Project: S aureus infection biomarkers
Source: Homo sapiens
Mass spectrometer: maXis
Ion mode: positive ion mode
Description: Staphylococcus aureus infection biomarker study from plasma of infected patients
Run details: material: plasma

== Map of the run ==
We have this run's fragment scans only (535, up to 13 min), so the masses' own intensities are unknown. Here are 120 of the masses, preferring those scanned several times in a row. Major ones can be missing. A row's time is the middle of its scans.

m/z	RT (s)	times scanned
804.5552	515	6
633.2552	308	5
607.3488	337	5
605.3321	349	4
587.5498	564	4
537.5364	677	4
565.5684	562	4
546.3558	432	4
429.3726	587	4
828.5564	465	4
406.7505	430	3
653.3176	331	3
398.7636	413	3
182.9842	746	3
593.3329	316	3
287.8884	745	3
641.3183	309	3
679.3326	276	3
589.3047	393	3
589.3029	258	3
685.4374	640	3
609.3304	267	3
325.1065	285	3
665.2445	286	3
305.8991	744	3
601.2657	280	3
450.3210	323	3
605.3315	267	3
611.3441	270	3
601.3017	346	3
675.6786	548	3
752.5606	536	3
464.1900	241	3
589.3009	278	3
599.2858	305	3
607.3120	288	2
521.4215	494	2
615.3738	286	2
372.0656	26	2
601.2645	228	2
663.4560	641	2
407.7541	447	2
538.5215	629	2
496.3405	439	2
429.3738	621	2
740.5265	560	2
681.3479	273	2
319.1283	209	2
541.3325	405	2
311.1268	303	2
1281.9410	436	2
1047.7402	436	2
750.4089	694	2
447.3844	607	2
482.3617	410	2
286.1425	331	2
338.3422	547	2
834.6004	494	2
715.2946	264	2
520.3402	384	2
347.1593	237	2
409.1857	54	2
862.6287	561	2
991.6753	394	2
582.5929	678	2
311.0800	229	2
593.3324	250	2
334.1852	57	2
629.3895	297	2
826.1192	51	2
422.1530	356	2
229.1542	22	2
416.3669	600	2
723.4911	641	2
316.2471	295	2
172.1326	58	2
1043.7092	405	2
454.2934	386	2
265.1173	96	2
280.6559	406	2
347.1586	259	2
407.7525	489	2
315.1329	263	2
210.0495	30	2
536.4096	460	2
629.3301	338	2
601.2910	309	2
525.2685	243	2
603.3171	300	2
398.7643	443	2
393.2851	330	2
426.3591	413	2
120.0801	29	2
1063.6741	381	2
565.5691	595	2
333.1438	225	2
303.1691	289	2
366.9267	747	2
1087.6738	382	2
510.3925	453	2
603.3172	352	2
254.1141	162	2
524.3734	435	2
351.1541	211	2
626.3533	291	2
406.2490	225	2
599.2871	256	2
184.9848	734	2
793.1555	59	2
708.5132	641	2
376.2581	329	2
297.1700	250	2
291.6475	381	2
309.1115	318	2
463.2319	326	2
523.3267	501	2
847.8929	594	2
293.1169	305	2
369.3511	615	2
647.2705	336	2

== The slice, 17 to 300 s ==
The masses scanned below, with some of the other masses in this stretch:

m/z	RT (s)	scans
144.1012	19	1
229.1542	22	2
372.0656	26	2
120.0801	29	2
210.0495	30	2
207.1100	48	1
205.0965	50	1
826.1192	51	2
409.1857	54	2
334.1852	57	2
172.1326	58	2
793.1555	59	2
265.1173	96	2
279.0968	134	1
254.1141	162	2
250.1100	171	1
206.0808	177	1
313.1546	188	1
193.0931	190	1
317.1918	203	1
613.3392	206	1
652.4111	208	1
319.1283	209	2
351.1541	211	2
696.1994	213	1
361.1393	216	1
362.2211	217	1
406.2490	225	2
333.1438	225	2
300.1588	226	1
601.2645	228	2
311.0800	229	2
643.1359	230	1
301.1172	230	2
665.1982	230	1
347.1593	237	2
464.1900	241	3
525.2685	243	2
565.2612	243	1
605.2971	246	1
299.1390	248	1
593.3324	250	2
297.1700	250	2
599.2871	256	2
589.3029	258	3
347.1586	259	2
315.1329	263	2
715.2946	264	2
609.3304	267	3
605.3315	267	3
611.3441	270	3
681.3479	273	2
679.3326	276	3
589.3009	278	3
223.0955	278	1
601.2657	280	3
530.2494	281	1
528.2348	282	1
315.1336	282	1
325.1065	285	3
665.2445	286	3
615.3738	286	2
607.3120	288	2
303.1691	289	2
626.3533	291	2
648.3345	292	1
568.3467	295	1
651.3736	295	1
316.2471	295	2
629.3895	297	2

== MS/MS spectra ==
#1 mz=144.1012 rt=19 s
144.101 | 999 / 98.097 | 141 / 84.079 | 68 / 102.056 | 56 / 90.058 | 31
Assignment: The ion is C7H14NO2+.
Fragment ions:
144.101 C7H14NO2+ precursor
102.056 C4H8NO2+ (loss of C3H6)
98.097 C6H12N+ (loss of CH2O2)
84.079 C5H10N+ (loss of C2H4O2)

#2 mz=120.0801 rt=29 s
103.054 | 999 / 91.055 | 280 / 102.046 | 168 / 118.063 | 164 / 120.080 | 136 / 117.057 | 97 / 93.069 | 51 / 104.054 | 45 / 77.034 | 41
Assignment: The ion is C8H10N+.
Fragment ions:
120.080 C8H10N+ precursor
103.054 C8H7+ (loss of NH3)
93.069 C7H9+ (loss of HCN)
91.055 C7H7+ (loss of CH3N)

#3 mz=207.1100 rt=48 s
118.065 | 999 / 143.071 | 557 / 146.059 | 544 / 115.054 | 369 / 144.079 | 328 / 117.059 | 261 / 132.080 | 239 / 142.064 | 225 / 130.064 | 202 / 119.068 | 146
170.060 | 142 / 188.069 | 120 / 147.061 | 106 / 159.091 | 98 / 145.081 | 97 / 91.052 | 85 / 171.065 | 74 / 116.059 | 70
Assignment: [M+Na]+ of C9H16N2O2, probably N-[3-(2-oxopyrrolidin-1-yl)propyl]acetamide, CC(=O)NCCCN1CCCC1=O. This ion alone may not settle the call.
Fragment ions:
159.091 C8H12N2Na+ (loss of CH4O2)
146.059 C7H9NNaO+ (loss of C2H7NO)
144.079 C8H11NNa+ (loss of CH5NO2)
132.080 C9H10N+
118.065 C8H8N+
115.054 C9H7+

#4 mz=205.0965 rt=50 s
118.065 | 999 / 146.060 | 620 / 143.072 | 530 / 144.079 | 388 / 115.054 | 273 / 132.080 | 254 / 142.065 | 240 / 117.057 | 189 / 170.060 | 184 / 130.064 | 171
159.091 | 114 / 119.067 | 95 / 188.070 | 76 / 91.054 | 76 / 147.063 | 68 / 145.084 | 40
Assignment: C11H12N2O2, seen as [M+H]+. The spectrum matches Tryptophan, NC(Cc1c[nH]c2ccccc12)C(=O)O (MSI level 2).
Fragment ions:
188.070 C11H10NO2+ (loss of NH3)
170.060 C11H8NO+ (loss of H2O + NH3)
159.091 C10H11N2+ tryptophan immonium
146.060 C9H8NO+ (loss of C2H5NO)
144.079 C10H10N+ (loss of CH3NO2)
142.065 C10H8N+ (loss of CH5NO2)
132.080 C9H10N+ (piece *Cc1c[nH]c2ccccc12)
130.064 C9H8N+ indolylmethyl (quinolinium)
118.065 C8H8N+ (piece *c1c[nH]c2ccccc12)
115.054 C9H7+ (loss of C2H6N2O2)
91.054 C7H7+ (loss of C4H6N2O2)

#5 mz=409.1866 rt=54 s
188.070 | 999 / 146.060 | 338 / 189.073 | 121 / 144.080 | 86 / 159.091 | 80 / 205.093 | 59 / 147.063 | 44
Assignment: The ion is C22H25N4O4+.
Fragment ions:
205.093 C6H13N4O4+
188.070 C11H10NO2+
159.091 C10H11N2+
146.060 C9H8NO+
144.080 C10H10N+

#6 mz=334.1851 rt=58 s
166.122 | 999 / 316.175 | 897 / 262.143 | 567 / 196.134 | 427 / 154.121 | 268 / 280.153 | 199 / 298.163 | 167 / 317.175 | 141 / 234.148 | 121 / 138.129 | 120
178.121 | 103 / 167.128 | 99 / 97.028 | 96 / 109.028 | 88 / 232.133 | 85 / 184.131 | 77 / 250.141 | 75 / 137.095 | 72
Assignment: Likely formula C15H27NO7 ([M+H]+, ion C15H28NO7+).
Fragment ions:
316.175 C15H26NO6+ (loss of H2O)
298.163 C15H24NO5+ (loss of 2 H2O)
280.153 C15H22NO4+ (loss of 3 H2O)
262.143 C15H20NO3+
234.148 C14H20NO2+
232.133 C14H18NO2+
196.134 C11H18NO2+ (loss of C4H10O5)
178.121 C11H16NO+
166.122 C10H16NO+ (loss of C5H12O6)
154.121 C9H16NO+ (loss of C6H12O6)
138.129 C9H16N+ (loss of C6H12O7)
137.095 C9H13O+ (loss of C6H15NO6)
109.028 C6H5O2+
97.028 C5H5O2+

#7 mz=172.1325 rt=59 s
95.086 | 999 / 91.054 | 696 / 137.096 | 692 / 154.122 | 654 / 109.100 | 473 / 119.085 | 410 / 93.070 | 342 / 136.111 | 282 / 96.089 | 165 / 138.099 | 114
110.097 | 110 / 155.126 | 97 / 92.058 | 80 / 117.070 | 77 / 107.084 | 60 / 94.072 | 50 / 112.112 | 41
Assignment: Neutral formula C9H17NO2 ([M+H]+); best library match gabapentin, SMILES NCC1(CC(=O)O)CCCCC1.
Fragment ions:
154.122 C9H16NO+ (loss of H2O)
137.096 C9H13O+ (loss of H2O + NH3)
136.111 C9H14N+ (loss of 2 H2O)
119.085 C9H11+ (loss of 2 H2O + NH3)
112.112 C7H14N+ (piece *C1(CN)CCCCC1)
110.097 C7H12N+ (loss of C2H6O2)
109.100 C8H13+ (loss of CH5NO2)
95.086 C7H11+ (loss of C2H7NO2)
93.070 C7H9+
91.054 C7H7+

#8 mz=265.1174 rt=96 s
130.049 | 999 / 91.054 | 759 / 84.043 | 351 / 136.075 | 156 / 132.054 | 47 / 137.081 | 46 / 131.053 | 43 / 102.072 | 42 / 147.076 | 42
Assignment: Neutral formula C13H16N2O4 ([M+H]+); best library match Phenylacetylglutamine, SMILES NC(=O)CCC(NC(=O)Cc1ccccc1)C(=O)O.
Fragment ions:
147.076 C5H11N2O3+ (piece *NC(CCC(N)=O)C(=O)O)
136.075 C8H10NO+ (piece *NC(=O)Cc1ccccc1)
130.049 C5H8NO3+ (piece *C(CCC(N)=O)C(=O)O)
91.054 C7H7+ benzyl/tropylium
84.043 C4H6NO+ (loss of C9H11NO3)

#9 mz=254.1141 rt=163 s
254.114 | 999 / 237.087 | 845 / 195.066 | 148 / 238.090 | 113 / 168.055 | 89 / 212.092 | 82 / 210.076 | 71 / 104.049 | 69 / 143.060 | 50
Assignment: Neutral formula C12H11N7 ([M+H]+); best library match Triamterene, SMILES Nc1nc(N)nc2nc(N)c(-c3ccccc3)nc12.
Fragment ions:
254.114 C12H12N7+ precursor
237.087 C12H9N6+ (loss of NH3)
212.092 C11H10N5+ (loss of CH2N2)
210.076 C11H8N5+ (loss of CH4N2)
195.066 C11H7N4+ (loss of CH5N3)
168.055 C10H6N3+ (loss of C2H6N4)
143.060 C9H7N2+ (loss of C3H5N5)
104.049 C7H6N+ (loss of C5H6N6)

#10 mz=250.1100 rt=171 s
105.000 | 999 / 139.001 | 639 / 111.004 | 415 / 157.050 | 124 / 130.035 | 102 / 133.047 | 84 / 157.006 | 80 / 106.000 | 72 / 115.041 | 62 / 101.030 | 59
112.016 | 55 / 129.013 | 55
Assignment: Tentative composition C10H20NO4S+. A better scan would help confirm this. Some main peaks are unassigned, so the spectrum may be mixed.

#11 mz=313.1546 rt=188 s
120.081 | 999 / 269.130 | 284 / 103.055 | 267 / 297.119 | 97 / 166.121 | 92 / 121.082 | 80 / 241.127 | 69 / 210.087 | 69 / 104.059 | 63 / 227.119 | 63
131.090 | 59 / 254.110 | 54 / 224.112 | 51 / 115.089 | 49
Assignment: Likely Phe-Phe, NC(Cc1ccccc1)C(=O)NC(Cc1ccccc1)C(=O)O or a close isomer (C18H20N2O3, [M+H]+).
Fragment ions:
269.130 C16H17N2O2+ (loss of C2H4O)
227.119 C14H15N2O+ (loss of C4H6O2)
166.121 C10H16NO+ (loss of C8H5NO2)
120.081 C8H10N+ (loss of C10H11NO3)
103.055 C8H7+

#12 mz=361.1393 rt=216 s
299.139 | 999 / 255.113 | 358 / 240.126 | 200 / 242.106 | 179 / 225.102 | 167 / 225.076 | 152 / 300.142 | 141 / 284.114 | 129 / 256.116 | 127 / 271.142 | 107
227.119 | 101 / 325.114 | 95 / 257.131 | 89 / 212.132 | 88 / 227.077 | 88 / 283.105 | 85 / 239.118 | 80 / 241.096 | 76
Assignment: Likely formula C18H20N2O6 ([M+H]+, ion C18H21N2O6+).
Fragment ions:
299.139 C17H19N2O3+ (loss of CH2O3)
284.114 C13H18NO6+ (loss of C5H3N)
271.142 C16H19N2O2+ (loss of C2H2O4)
257.131 C15H17N2O2+ (loss of C3H4O4)
255.113 C15H15N2O2+ (loss of C3H6O4)
241.096 C14H13N2O2+ (loss of C4H8O4)
239.118 C15H15N2O+ (loss of C3H6O5)
227.119 C14H15N2O+ (loss of C4H6O5)
225.102 C14H13N2O+ (loss of C4H8O5)
225.076 C11H13O5+ (loss of C7H8N2O)

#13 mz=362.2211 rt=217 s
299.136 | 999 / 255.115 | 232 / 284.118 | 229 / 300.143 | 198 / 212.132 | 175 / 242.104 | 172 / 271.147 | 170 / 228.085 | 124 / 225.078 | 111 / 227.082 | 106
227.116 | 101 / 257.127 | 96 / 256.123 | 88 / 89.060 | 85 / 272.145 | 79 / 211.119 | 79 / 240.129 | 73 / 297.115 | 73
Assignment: Tentative composition C23H28N3O+. A better scan would help confirm this. Some main peaks are unassigned, so the spectrum may be mixed.

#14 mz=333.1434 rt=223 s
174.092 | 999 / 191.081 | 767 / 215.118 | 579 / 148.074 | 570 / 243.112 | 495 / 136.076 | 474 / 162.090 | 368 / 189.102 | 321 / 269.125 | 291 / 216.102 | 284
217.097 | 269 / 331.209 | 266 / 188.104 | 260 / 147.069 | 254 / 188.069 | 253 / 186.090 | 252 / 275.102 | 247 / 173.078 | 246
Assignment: Tentative composition C17H21N2O5+.
Fragment ions:
275.102 C14H15N2O4+ (loss of C3H6O)
243.112 C14H15N2O2+ (loss of C3H6O3)
217.097 C12H13N2O2+ (loss of C5H8O3)
216.102 C13H14NO2+ (loss of C4H7NO3)
215.118 C13H15N2O+ (loss of C4H6O4)
191.081 C10H11N2O2+ (loss of C7H10O3)
189.102 C11H13N2O+ (loss of C6H8O4)
188.069 C11H10NO2+ (loss of C6H11NO3)
186.090 C12H12NO+ (loss of C5H9NO4)
174.092 C11H12NO+ (loss of C6H9NO4)
162.090 C10H12NO+ (loss of C7H9NO4)
148.074 C9H10NO+ (loss of C8H11NO4)
136.076 C8H10NO+ (loss of C9H11NO4)

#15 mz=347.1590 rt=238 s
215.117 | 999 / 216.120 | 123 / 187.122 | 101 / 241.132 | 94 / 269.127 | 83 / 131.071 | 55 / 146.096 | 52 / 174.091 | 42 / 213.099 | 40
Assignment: Likely formula C18H22N2O5 ([M+H]+, ion C18H23N2O5+).
Fragment ions:
269.127 C16H17N2O2+ (loss of C2H6O3)
241.132 C15H17N2O+ (loss of C3H6O4)
215.117 C13H15N2O+ (loss of C5H8O4)
187.122 C12H15N2+ (loss of C6H8O5)
174.091 C11H12NO+ (loss of C7H11NO4)
146.096 C10H12N+
131.071 C6H11O3+

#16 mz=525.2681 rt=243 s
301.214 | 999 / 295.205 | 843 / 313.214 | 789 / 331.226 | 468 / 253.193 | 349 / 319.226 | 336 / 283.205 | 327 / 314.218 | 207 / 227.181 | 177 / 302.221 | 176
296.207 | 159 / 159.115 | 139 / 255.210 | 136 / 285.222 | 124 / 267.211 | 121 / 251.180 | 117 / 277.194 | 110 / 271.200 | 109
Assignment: Likely formula C27H40O10 ([M+H]+, ion C27H41O10+). Likely class: Steroids and steroid derivatives.
Fragment ions:
331.226 C21H31O3+ (loss of C6H10O7)
319.226 C20H31O3+
313.214 C21H29O2+
301.214 C20H29O2+
295.205 C21H27O+
285.222 C20H29O+
283.205 C20H27O+
277.194 C21H25+
267.211 C20H27+
255.210 C19H27+
253.193 C19H25+
251.180 C19H23+
227.181 C17H23+
159.115 C12H15+
Possible structures for C27H40O10 [M+H]+ (probability):
8% CC12CC(=O)C3C(CCC4CC(O)CCC43C)C1CCC2C(=O)COC1OC(C(=O)O)C(O)C(O)C1O
7% CC12CC(=O)C3C(CCC4CC(OC5OC(C(=O)O)C(O)C(O)C5O)CCC43C)C1CCC2C(=O)CO
3% CC12CCC(=O)CC1CCC1C2CCC2(C)C1CCC2(O)C(=O)COC1OC(C(=O)O)C(O)C(O)C1O (in silico)
82% other

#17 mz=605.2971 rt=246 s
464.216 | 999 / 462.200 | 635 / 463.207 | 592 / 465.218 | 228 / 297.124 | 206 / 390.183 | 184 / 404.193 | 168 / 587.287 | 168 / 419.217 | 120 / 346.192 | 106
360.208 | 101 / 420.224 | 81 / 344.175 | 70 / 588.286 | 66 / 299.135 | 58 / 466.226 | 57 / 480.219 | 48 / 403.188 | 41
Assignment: Likely formula C33H40N4O7 ([M+H]+, ion C33H41N4O7+). Likely class: Tetrapyrroles and derivatives.
Fragment ions:
587.287 C33H39N4O6+ (loss of H2O)
480.219 C31H30NO4+
466.226 C27H32NO6+ (loss of C6H9N3O)
464.216 C26H30N3O5+ (loss of C7H11NO2)
463.207 C28H31O6+ (loss of C5H10N4O)
462.200 C26H28N3O5+ (loss of C7H13NO2)
390.183 C23H24N3O3+
360.208 C23H26N3O+
346.192 C22H24N3O+
344.175 C22H22N3O+
299.135 C12H19N4O5+
297.124 C17H17N2O3+

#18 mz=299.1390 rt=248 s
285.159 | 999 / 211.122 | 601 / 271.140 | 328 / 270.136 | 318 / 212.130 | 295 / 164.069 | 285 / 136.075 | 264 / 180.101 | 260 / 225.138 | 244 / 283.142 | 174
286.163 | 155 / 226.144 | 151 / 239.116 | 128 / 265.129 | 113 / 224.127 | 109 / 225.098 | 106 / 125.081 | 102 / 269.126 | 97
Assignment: The ion is C17H19N2O3+. A better scan would help confirm this.

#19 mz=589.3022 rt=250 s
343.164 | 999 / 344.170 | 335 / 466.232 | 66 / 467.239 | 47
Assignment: Tentatively C=CC1=C(C)C(CC2=NC(=Cc3[nH]c(CC4NC(=O)C(C)=C4CC)c(C)c3CCC(=O)O)C(CCC(=O)O)=C2C)NC1=O (C33H40N4O6, [M+H]+).
Possible structures for C33H40N4O6 [M+H]+ (probability):
58% C=CC1=C(C)C(CC2=NC(=Cc3[nH]c(CC4NC(=O)C(C)=C4CC)c(C)c3CCC(=O)O)C(CCC(=O)O)=C2C)NC1=O
42% other

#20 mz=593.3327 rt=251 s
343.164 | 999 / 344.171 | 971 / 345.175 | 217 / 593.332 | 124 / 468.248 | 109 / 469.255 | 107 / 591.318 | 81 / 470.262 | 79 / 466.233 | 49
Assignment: Likely formula C33H44N4O6 ([M+H]+, ion C33H45N4O6+).
Fragment ions:
593.332 C33H45N4O6+ precursor
470.262 C26H36N3O5+ (loss of C7H9NO)
469.255 C28H37O6+ (loss of C5H8N4)
Possible structures for C33H44N4O6 [M+H]+ (probability):
12% CCC1=C(C)C(=O)NC1CC1=NC(=Cc2[nH]c(CC3NC(=O)C(CC)C3C)c(C)c2CCC(=O)O)C(CCC(=O)O)=C1C (in silico)
4% CCC=C(C)C(Cc1[nH]c(C=C2N=C(CC3NC(=O)C(C)=C3CC)C(C)=C2CCC(=O)O)c(CCC(=O)O)c1C)NC=O
84% other

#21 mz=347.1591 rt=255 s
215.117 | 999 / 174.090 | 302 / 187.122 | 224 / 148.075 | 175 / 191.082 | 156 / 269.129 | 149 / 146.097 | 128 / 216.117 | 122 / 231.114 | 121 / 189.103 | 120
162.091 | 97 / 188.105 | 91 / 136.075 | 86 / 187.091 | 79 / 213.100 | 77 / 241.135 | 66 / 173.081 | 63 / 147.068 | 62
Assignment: Tentative composition C18H23N2O5+. A better scan would help confirm this.
Fragment ions:
269.129 C16H17N2O2+ (loss of C2H6O3)
241.135 C15H17N2O+ (loss of C3H6O4)
231.114 C13H15N2O2+ (loss of C5H8O3)
215.117 C13H15N2O+ (loss of C5H8O4)
213.100 C13H13N2O+ (loss of C5H10O4)
191.082 C10H11N2O2+ (loss of C8H12O3)
189.103 C11H13N2O+ (loss of C7H10O4)
188.105 C12H14NO+ (loss of C6H9NO4)
187.122 C12H15N2+ (loss of C6H8O5)
174.090 C11H12NO+ (loss of C7H11NO4)
173.081 C8H13O4+ (loss of C10H10N2O)
162.091 C10H12NO+ (loss of C8H11NO4)
148.075 C9H10NO+ (loss of C9H13NO4)
146.097 C10H12N+
136.075 C8H10NO+

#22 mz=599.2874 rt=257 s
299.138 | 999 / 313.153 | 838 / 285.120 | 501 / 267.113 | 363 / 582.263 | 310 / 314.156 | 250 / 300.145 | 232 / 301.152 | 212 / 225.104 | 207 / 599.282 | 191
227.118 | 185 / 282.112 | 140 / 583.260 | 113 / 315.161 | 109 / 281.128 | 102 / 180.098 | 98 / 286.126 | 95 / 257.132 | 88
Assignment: [M+H]+ of C34H38N4O6; a weak lead is C=CC1=C(C)C(=Cc2[nH]c(Cc3[nH]c(C=C4NC(=O)C(C)=C4C=C)c(C)c3CCC(=O)O)c(CCC(=O)OC)c2C)NC1=O or something close to it.
Fragment ions:
599.282 C34H39N4O6+ precursor
583.260 C33H35N4O6+ (loss of CH4)
582.263 C34H36N3O6+ (loss of NH3)
300.145 C14H22NO6+
286.126 C13H20NO6+
282.112 C17H16NO3+
281.128 C17H17N2O2+
257.132 C20H17+
227.118 C14H15N2O+
225.104 C14H13N2O+
180.098 C5H14N3O4+
Possible structures for C34H38N4O6 [M+H]+ (probability):
6% C=CC1=C(C)C(=Cc2[nH]c(Cc3[nH]c(C=C4NC(=O)C(C)=C4C=C)c(C)c3CCC(=O)O)c(CCC(=O)OC)c2C)NC1=O
4% C=CC1=C(C)C(=O)NC1=Cc1[nH]c(Cc2[nH]c(C=C3NC(=O)C(C)=C3C=C)c(C)c2CCC(=O)OC)c(CCC(=O)O)c1C
90% other

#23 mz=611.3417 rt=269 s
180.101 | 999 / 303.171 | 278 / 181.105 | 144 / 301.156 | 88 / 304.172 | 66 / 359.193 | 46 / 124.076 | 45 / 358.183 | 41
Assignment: Likely formula C33H46N4O7 ([M+H]+, ion C33H47N4O7+).
Fragment ions:
180.101 C10H14NO2+
124.076 C7H10NO+

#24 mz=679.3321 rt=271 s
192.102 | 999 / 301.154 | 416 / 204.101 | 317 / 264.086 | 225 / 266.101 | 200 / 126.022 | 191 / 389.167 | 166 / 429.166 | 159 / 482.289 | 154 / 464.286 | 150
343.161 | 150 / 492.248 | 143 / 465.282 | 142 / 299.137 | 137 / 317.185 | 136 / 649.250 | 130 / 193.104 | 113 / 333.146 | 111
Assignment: Tentative composition C34H48N4NaO9+. This ion alone may not settle the call.
Fragment ions:
192.102 C11H14NO2+

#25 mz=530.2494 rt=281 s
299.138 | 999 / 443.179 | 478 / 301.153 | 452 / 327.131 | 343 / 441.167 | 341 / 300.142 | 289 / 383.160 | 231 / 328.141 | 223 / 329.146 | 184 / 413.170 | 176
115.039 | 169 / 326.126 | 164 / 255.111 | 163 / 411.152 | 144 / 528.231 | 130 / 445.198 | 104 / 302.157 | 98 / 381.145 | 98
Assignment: Ranked ion formulas (unconfirmed): C25H41NO9P+, score 0.13. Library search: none.

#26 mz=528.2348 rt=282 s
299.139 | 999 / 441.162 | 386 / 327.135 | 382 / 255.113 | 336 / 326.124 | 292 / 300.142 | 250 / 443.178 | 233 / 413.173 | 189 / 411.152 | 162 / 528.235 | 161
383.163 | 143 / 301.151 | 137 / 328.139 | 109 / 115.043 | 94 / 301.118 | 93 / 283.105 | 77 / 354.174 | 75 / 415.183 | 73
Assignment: Ranked ion formulas (unconfirmed): C25H39NO9P+, score 0.18. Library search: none.

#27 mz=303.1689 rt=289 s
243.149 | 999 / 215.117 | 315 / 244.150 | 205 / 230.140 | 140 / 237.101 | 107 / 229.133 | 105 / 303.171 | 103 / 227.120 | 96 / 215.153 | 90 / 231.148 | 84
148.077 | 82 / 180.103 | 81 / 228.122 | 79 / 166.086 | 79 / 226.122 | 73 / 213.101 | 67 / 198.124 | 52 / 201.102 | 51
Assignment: [M+H]+ of C17H22N2O3; a weak lead is CCC1=C(C)C(=O)NC1=Cc1[nH]c(C)c(CCC(=O)O)c1C or something close to it.
Fragment ions:
303.171 C17H23N2O3+ precursor
243.149 C15H19N2O+ (loss of C2H4O2)
237.101 C15H13N2O+
231.148 C14H19N2O+ (loss of C3H4O2)
229.133 C14H17N2O+ (loss of C3H6O2)
227.120 C14H15N2O+ (loss of C3H8O2)
226.122 C15H16NO+ (loss of C2H7NO2)
215.153 C14H19N2+ (loss of C3H4O3)
215.117 C13H15N2O+ (loss of C4H8O2)
213.101 C13H13N2O+ (loss of C4H10O2)
201.102 C12H13N2O+ (loss of C5H10O2)
180.103 C10H14NO2+ (loss of C7H9NO)
166.086 C9H12NO2+ (loss of C8H11NO)
148.077 C9H10NO+ (loss of C8H13NO2)
Possible structures for C17H22N2O3 [M+H]+ (probability):
29% CCC1=C(C)C(=O)NC1=Cc1[nH]c(C)c(CCC(=O)O)c1C
5% CCC1=C(CC)C(=Cc2[nH]cc(CCC(=O)O)c2C)NC1=O
4% CCC1=C(C)C(=O)NC1=Cc1cc(C)c(CCCC(=O)O)[nH]1
62% other

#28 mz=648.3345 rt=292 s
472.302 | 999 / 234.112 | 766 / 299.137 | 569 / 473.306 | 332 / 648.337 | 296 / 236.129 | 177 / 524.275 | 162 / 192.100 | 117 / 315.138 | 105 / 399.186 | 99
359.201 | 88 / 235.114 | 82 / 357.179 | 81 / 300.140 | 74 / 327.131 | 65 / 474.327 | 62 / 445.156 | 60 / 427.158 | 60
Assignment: Likely formula C32H51NO11 ([M+Na]+, ion C32H51NNaO11+). Likely class: Steroids and steroid derivatives. A better scan would help confirm this.
Fragment ions:
648.337 C32H51NNaO11+ precursor
472.302 C26H43NNaO5+ (loss of C6H8O6)
399.186 C16H31O11+
359.201 C16H32NaO7+
236.129 C13H18NO3+
Possible structures for C32H51NO11 [M+Na]+ (probability):
21% Glycochenodeoxycholic acid 3-glucuronide, CC(CCC(=O)NCC(=O)O)C1CCC2C3C(O)CC4CC(OC5OC(C(=O)O)C(O)C(O)C5O)CCC4(C)C3CCC12C
5% CC(CCC(=O)NCC(=O)O)C1CCC2C3CCC4CC(OC5OC(C(=O)O)C(O)C(O)C5O)CCC4(C)C3CC(O)C12C (in silico)
74% other

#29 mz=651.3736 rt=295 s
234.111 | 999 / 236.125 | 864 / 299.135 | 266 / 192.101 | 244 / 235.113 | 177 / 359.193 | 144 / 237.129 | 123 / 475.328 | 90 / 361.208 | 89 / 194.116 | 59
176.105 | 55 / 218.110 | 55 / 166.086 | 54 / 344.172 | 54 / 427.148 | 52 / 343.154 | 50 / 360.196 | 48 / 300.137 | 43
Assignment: Likely formula C33H56O11 ([M+Na]+, ion C33H56NaO11+). A better scan would help confirm this.
Fragment ions:
359.193 C14H31O10+
299.135 C11H23O9+

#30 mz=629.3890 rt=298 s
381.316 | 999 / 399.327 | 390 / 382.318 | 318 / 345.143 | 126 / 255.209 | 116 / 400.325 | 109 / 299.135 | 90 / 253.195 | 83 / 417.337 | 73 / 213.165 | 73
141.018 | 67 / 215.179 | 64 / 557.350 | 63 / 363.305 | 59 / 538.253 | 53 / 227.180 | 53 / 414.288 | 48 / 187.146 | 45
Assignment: Elutes with scan 29, and together they fit one molecule, C33H56O11, as [M+Na]+ there and [M+H]+ here. That would make the ion C33H57O11+.

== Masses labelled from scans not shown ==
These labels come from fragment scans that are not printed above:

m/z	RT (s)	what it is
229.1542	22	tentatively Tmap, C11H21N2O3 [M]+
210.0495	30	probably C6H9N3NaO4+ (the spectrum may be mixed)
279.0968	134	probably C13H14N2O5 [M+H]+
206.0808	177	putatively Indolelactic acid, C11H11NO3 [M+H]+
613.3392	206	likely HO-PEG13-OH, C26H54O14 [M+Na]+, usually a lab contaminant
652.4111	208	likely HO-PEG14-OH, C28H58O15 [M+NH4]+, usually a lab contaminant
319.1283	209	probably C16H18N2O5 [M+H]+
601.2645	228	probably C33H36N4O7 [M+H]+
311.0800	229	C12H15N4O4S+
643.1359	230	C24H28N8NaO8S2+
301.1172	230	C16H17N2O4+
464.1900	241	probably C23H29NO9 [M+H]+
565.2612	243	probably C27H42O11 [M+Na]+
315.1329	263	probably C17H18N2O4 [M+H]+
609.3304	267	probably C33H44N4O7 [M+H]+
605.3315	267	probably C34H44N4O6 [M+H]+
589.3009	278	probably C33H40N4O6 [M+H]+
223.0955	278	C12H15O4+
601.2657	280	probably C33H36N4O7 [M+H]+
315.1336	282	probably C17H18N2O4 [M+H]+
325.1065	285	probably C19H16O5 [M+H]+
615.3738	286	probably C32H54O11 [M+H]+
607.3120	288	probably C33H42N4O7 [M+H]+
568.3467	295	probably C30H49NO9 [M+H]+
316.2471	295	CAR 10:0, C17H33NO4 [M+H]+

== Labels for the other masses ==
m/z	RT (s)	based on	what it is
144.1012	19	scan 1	C7H14NO2+
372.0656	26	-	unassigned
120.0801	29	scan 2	C8H10N+
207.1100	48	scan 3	likely N-[3-(2-oxopyrrolidin-1-yl)propyl]acetamide, C9H16N2O2 [M+Na]+
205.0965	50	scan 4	putatively Tryptophan, C11H12N2O2 [M+H]+
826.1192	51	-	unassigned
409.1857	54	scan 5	C22H25N4O4+
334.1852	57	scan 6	probably C15H27NO7 [M+H]+
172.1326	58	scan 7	putatively gabapentin, C9H17NO2 [M+H]+
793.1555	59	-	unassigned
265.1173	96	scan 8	putatively Phenylacetylglutamine, C13H16N2O4 [M+H]+
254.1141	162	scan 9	putatively Triamterene, C12H11N7 [M+H]+
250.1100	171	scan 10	tentatively C10H20NO4S+ (the spectrum may be mixed)
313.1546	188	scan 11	likely Phe-Phe or an isomer, C18H20N2O3 [M+H]+
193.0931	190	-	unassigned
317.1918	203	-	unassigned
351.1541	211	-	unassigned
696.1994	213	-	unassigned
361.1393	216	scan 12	probably C18H20N2O6 [M+H]+
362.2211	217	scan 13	tentatively C23H28N3O+ (the spectrum may be mixed)
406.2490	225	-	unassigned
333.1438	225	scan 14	tentatively C17H21N2O5+
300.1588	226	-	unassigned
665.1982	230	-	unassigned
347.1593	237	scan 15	probably C18H22N2O5 [M+H]+
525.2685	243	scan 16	probably C27H40O10 [M+H]+
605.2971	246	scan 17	probably C33H40N4O7 [M+H]+
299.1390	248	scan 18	probably C17H19N2O3+
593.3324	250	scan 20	probably C33H44N4O6 [M+H]+
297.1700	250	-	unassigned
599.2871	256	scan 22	tentatively C=CC1=C(C)C(=Cc2[nH]c(Cc3[nH]c(C=C4NC(=O)C(C)=C4C=C)c(C)c3CCC(=O)O)c(CCC(=O)OC)c2C)NC1=O or an isomer, C34H38N4O6 [M+H]+
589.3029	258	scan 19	tentatively C=CC1=C(C)C(CC2=NC(=Cc3[nH]c(CC4NC(=O)C(C)=C4CC)c(C)c3CCC(=O)O)C(CCC(=O)O)=C2C)NC1=O, C33H40N4O6 [M+H]+
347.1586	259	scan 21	tentatively C18H23N2O5+
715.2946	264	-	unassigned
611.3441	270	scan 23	probably C33H46N4O7 [M+H]+
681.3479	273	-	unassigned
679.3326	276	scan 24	tentatively C34H48N4NaO9+
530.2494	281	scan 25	unassigned
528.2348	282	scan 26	unassigned
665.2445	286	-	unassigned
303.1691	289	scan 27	tentatively CCC1=C(C)C(=O)NC1=Cc1[nH]c(C)c(CCC(=O)O)c1C or an isomer, C17H22N2O3 [M+H]+
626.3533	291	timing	probably [M+H]+ of the molecule that gives 648.3345 (C32H51NO11)
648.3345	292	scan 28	probably C32H51NO11 [M+Na]+
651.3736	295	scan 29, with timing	probably [M+Na]+ of the molecule that gives 629.3895 (C33H56O11)
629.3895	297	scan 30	probably C33H56O11 [M+H]+ (the spectrum may be mixed)

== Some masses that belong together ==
- At 292 s, 2 masses probably come from one molecule, C32H51NO11: 648.3345 [M+Na]+ and 626.3533 [M+H]+.
- At 297 s, 2 masses probably come from one molecule, C33H56O11: 629.3895 [M+H]+ and 651.3736 [M+Na]+.